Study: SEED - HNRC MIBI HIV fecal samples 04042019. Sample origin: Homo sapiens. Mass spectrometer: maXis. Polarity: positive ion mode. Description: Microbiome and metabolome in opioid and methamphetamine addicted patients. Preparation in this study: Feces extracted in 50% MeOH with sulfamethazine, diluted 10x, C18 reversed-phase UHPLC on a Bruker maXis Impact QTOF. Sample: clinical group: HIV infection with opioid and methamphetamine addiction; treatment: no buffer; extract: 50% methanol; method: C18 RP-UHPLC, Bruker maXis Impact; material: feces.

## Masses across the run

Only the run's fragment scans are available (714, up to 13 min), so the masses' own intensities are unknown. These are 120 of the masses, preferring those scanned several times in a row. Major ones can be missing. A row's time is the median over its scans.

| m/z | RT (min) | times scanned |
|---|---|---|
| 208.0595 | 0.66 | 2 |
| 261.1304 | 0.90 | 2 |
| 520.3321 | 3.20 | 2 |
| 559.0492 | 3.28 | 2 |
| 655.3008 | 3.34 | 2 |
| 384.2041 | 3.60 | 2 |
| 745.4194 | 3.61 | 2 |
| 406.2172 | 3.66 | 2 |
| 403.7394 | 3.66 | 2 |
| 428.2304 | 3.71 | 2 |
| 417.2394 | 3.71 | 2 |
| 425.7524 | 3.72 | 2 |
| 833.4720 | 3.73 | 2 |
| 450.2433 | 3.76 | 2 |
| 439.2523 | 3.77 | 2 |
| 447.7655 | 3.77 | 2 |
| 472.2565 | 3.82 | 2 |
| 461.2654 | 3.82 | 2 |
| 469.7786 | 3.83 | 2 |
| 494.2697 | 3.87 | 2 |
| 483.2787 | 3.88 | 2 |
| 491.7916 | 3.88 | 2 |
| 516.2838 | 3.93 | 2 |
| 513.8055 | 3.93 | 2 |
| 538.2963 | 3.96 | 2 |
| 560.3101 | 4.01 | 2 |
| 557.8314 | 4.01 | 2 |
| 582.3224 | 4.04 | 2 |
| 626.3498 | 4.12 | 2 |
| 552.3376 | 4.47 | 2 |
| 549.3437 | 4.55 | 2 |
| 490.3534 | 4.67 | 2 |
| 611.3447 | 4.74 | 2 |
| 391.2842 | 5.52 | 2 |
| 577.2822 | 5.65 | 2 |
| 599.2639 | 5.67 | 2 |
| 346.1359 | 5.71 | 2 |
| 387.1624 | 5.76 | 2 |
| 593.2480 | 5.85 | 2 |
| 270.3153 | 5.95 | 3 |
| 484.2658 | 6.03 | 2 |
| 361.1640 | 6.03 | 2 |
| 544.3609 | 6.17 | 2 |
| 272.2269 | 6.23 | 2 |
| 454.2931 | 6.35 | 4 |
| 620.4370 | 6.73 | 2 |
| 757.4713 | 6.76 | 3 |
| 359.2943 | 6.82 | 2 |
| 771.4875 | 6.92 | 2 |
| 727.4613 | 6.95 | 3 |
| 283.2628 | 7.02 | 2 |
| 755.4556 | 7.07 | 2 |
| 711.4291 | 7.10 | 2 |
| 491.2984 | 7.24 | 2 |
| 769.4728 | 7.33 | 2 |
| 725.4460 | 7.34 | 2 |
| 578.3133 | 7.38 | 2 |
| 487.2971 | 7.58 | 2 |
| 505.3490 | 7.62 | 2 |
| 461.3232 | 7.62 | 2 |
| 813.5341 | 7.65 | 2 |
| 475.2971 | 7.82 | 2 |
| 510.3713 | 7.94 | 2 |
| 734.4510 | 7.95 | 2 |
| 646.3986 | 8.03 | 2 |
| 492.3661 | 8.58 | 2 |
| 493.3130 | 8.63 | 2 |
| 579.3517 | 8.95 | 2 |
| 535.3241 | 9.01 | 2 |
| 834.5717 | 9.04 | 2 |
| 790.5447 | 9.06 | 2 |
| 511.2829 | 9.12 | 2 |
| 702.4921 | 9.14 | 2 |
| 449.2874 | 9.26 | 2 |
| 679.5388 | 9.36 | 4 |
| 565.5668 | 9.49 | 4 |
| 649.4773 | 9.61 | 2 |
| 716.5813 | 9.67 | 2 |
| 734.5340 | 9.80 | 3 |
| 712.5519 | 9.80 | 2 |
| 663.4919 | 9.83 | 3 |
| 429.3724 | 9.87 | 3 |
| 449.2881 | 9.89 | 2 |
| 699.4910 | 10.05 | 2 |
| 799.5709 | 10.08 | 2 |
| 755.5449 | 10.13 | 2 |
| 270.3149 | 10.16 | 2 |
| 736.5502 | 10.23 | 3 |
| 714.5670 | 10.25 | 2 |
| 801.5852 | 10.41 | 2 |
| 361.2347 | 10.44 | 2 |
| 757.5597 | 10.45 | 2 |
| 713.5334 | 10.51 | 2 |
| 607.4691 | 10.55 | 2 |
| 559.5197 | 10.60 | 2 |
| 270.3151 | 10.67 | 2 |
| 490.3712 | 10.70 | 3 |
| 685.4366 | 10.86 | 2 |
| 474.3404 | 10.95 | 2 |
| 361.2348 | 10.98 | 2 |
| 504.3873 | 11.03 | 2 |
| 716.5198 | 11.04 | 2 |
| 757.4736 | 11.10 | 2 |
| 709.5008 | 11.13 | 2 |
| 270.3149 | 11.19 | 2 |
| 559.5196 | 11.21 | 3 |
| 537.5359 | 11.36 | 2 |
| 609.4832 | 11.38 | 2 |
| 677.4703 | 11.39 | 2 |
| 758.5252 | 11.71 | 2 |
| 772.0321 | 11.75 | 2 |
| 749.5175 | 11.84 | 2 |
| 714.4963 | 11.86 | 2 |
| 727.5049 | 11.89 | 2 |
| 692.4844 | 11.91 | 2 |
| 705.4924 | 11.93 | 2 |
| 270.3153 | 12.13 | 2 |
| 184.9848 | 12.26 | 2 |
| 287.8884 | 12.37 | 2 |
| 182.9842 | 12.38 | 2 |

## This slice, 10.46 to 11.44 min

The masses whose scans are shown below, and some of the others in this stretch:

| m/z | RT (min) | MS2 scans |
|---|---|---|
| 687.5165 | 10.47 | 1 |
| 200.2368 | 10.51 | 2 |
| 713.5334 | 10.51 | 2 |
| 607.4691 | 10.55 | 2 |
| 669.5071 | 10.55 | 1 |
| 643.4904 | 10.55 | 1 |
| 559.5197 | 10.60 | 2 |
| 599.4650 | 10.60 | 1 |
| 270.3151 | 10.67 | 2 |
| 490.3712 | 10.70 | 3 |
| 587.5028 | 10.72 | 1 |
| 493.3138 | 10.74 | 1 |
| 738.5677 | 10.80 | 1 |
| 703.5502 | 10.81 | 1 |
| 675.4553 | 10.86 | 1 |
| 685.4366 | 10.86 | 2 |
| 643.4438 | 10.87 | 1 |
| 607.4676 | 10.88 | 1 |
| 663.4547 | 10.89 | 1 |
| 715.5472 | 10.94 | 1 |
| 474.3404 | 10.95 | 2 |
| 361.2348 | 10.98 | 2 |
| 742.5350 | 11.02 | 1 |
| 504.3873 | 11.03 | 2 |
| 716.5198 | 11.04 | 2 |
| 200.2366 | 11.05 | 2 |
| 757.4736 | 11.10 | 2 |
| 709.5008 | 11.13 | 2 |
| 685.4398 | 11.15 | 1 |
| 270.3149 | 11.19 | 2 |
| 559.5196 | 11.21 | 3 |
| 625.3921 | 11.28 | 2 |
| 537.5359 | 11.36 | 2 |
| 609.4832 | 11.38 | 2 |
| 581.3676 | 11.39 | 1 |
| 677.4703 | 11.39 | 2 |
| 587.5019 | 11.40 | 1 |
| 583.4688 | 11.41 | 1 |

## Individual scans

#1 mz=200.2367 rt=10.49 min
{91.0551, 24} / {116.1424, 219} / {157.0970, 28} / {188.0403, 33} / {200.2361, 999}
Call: Ion formula C13H30N+; adduct and structure open. Class: Organonitrogen compounds.
Annotated peaks:
  116.1424 C7H18N+ (loss of C6H12)
  200.2361 C13H30N+ (precursor)

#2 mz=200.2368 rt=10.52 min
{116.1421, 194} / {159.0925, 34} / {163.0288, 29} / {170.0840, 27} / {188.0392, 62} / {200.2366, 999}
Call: Ion formula C13H30N+; adduct and structure open. Class: Organonitrogen compounds.
Annotated peaks:
  116.1421 C7H18N+ (loss of C6H12)
  200.2366 C13H30N+ (precursor)

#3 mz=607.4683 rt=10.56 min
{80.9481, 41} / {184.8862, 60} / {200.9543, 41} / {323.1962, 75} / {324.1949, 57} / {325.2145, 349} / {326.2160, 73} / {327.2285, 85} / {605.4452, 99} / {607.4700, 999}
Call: Likely formula C38H64O4 ([M+Na]+, ion C38H64NaO4+).
Annotated peaks:
  323.1962 C20H28NaO2+
  325.2145 C22H29O2+
  327.2285 C20H32NaO2+
  607.4700 C38H64NaO4+ (precursor)
Structure candidates for C38H64O4 [M+Na]+, most likely first:
  CCCCCC=CCC=CCC=CCC=CCCCC(=O)OC(CC=CCCCCCCCC(=O)O)CCCCCC 0.16
  CCC=CCC=CCC=CCC=CCC=CCCCC(=O)OC(CCCCCCCCC)CCCCCCCC(=O)O 0.07
  CCC=CCC=CCC=CCC=CCC=CCCCC(=O)OC(CCCCCCCC)CCCCCCCCC(=O)O 0.04
  CCC=CCC=CCC=CCC=CCC=CCCCC(=O)OC(CCCCCCCCCC)CCCCCCC(=O)O 0.04
  CCC=CCC=CCC=CCC=CCC=CCCCC(=O)OC(CCCCCCCCCCCCCCCC)C(=O)O 0.04
  something else 0.65

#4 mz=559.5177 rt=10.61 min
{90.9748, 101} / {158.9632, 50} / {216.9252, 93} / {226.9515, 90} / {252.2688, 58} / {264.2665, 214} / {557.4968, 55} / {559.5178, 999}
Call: Reads as inorganic or metal-containing ion.

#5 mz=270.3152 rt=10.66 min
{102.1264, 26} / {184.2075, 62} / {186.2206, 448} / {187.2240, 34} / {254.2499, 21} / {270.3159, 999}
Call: Ion formula C18H40N+; adduct and structure open. Class: Organonitrogen compounds.
Annotated peaks:
  102.1264 C6H16N+ (loss of C12H24)
  186.2206 C12H28N+ (loss of C6H12)
  270.3159 C18H40N+ (precursor)

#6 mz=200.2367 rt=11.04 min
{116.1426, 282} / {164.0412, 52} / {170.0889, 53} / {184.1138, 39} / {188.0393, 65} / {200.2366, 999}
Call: Ion formula C13H30N+; adduct and structure open. Class: Organonitrogen compounds.
Annotated peaks:
  116.1426 C7H18N+ (loss of C6H12)
  200.2366 C13H30N+ (precursor)

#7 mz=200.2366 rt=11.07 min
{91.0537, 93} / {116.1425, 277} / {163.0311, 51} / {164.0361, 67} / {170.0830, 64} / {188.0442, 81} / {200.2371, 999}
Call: Ion formula C13H30N+; adduct and structure open.

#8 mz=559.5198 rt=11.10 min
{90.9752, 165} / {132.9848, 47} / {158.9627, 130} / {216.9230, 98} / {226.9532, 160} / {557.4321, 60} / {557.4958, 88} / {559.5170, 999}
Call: Reads as inorganic or metal-containing ion.

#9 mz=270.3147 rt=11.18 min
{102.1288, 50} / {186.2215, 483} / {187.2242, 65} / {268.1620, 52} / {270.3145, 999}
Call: Ion formula C18H40N+; adduct and structure open. Class: Organonitrogen compounds. A better scan would help confirm this.
Annotated peaks:
  186.2215 C12H28N+ (loss of C6H12)
  270.3145 C18H40N+ (precursor)

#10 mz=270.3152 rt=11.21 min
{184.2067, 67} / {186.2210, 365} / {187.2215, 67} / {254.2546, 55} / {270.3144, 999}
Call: Ion formula C18H40N+; adduct and structure open. Class: Organonitrogen compounds. A better scan would help confirm this.
Annotated peaks:
  186.2210 C12H28N+ (loss of C6H12)
  270.3144 C18H40N+ (precursor)

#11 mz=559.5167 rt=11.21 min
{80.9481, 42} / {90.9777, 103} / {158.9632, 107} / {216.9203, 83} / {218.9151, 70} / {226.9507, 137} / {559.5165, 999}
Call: Reads as inorganic or metal-containing ion.

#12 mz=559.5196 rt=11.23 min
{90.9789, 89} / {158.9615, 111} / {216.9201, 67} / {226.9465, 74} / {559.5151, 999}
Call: Reads as inorganic or metal-containing ion.

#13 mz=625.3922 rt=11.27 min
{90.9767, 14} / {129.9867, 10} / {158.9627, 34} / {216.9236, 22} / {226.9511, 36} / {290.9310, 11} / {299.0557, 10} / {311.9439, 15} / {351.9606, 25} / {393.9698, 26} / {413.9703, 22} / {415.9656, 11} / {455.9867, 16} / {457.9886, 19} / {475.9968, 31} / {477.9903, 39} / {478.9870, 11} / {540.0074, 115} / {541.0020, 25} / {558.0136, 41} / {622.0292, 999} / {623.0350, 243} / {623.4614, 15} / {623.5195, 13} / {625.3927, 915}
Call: Ion formula probably C32H58NaO10+. Another ion of the same compound would help confirm this. Some main peaks are unassigned, so the spectrum may be mixed.

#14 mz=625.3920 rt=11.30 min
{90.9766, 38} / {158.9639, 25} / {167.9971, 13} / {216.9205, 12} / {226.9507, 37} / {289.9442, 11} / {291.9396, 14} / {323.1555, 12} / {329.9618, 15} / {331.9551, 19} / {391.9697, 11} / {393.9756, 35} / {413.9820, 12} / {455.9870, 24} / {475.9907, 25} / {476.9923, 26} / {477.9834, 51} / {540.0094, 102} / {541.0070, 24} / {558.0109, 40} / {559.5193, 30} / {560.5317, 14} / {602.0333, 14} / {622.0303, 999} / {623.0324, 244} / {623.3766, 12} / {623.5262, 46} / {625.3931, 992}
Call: Ion formula probably C32H58NaO10+. Another ion of the same compound would help confirm this. Some main peaks are unassigned, so the spectrum may be mixed.

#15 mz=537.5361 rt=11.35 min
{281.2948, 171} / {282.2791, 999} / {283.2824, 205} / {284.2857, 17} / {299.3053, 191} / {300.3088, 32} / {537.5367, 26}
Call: Tentatively N-[2-(hexadecanoylamino)ethyl]hexadecanamide, CCCCCCCCCCCCCCCC(=O)NCCNC(=O)CCCCCCCCCCCCCCC or a related isomer (C34H68N2O2, [M+H]+). Class: Fatty Acyls.
Annotated peaks:
  281.2948 C18H37N2+
  282.2791 C18H36NO+
  299.3053 C18H39N2O+
  537.5367 C34H69N2O2+ (precursor)

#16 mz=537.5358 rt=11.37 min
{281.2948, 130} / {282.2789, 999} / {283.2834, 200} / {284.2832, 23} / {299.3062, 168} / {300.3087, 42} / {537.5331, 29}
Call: Tentatively N-[2-(hexadecanoylamino)ethyl]hexadecanamide, CCCCCCCCCCCCCCCC(=O)NCCNC(=O)CCCCCCCCCCCCCCC or a related isomer (C34H68N2O2, [M+H]+). Class: Fatty Acyls.
Annotated peaks:
  281.2948 C18H37N2+
  282.2789 C18H36NO+
  537.5331 C34H69N2O2+ (precursor)

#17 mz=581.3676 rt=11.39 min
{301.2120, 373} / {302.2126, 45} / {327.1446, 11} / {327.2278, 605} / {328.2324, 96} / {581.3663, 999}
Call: Ion formula probably C30H54NaO9+. Another ion of the same compound would help confirm this.
Annotated peaks:
  301.2120 C18H30NaO2+
  327.2278 C20H32NaO2+
  581.3663 C30H54NaO9+ (precursor)

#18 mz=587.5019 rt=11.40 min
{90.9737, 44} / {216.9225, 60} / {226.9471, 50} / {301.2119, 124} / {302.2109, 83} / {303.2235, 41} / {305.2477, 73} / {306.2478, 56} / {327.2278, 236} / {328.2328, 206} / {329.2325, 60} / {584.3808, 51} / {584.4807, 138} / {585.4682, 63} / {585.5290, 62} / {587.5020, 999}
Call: Ion formula probably C36H68NaO4+.

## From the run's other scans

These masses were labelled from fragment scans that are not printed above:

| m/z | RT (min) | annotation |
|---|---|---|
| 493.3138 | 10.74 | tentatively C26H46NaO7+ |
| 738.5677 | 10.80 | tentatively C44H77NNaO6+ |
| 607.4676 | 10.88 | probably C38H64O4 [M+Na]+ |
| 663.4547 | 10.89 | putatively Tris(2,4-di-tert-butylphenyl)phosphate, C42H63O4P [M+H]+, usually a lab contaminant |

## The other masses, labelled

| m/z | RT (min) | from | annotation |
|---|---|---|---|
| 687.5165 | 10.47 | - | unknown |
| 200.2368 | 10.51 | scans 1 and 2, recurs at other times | C13H30N+ (perhaps background, or a peak's tail) |
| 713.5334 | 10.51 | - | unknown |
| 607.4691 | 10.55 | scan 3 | probably C38H64O4 [M+Na]+ |
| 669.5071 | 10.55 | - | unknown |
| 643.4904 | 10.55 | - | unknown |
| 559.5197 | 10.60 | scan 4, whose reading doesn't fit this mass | unknown |
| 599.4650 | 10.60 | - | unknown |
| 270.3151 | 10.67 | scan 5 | C18H40N+ |
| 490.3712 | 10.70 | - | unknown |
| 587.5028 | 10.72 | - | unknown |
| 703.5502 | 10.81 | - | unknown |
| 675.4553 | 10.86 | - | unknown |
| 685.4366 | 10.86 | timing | probably [M+Na]+ of the molecule that gives 663.4547 (putatively Tris(2,4-di-tert-butylphenyl)phosphate), usually a lab contaminant |
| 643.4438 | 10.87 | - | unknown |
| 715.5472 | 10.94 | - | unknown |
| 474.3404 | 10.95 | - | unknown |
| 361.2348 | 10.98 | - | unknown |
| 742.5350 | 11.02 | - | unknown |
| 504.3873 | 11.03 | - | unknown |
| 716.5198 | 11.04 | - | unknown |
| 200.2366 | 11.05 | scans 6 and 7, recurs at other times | C13H30N+ (perhaps background, or a peak's tail) |
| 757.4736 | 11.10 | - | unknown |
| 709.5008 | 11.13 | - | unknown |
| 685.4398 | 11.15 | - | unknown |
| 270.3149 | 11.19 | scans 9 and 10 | probably C18H40N+ |
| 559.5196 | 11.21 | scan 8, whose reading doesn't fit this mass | unknown |
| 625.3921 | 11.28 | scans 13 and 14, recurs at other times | tentatively C32H58NaO10+ (the spectrum may be mixed) (perhaps background, or a peak's tail) |
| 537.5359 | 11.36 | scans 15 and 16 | tentatively N-[2-(hexadecanoylamino)ethyl]hexadecanamide or an isomer, C34H68N2O2 [M+H]+, usually a lab contaminant |
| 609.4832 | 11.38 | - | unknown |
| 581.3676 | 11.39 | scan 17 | tentatively C30H54NaO9+ |
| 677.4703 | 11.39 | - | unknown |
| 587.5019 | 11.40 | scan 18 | tentatively C36H68NaO4+ |
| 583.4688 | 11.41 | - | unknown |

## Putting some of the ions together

- At 10.89 min, 2 masses probably come from one molecule, putatively Tris(2,4-di-tert-butylphenyl)phosphate (C42H63O4P), usually a lab contaminant: 663.4547 [M+H]+ and 685.4366 [M+Na]+.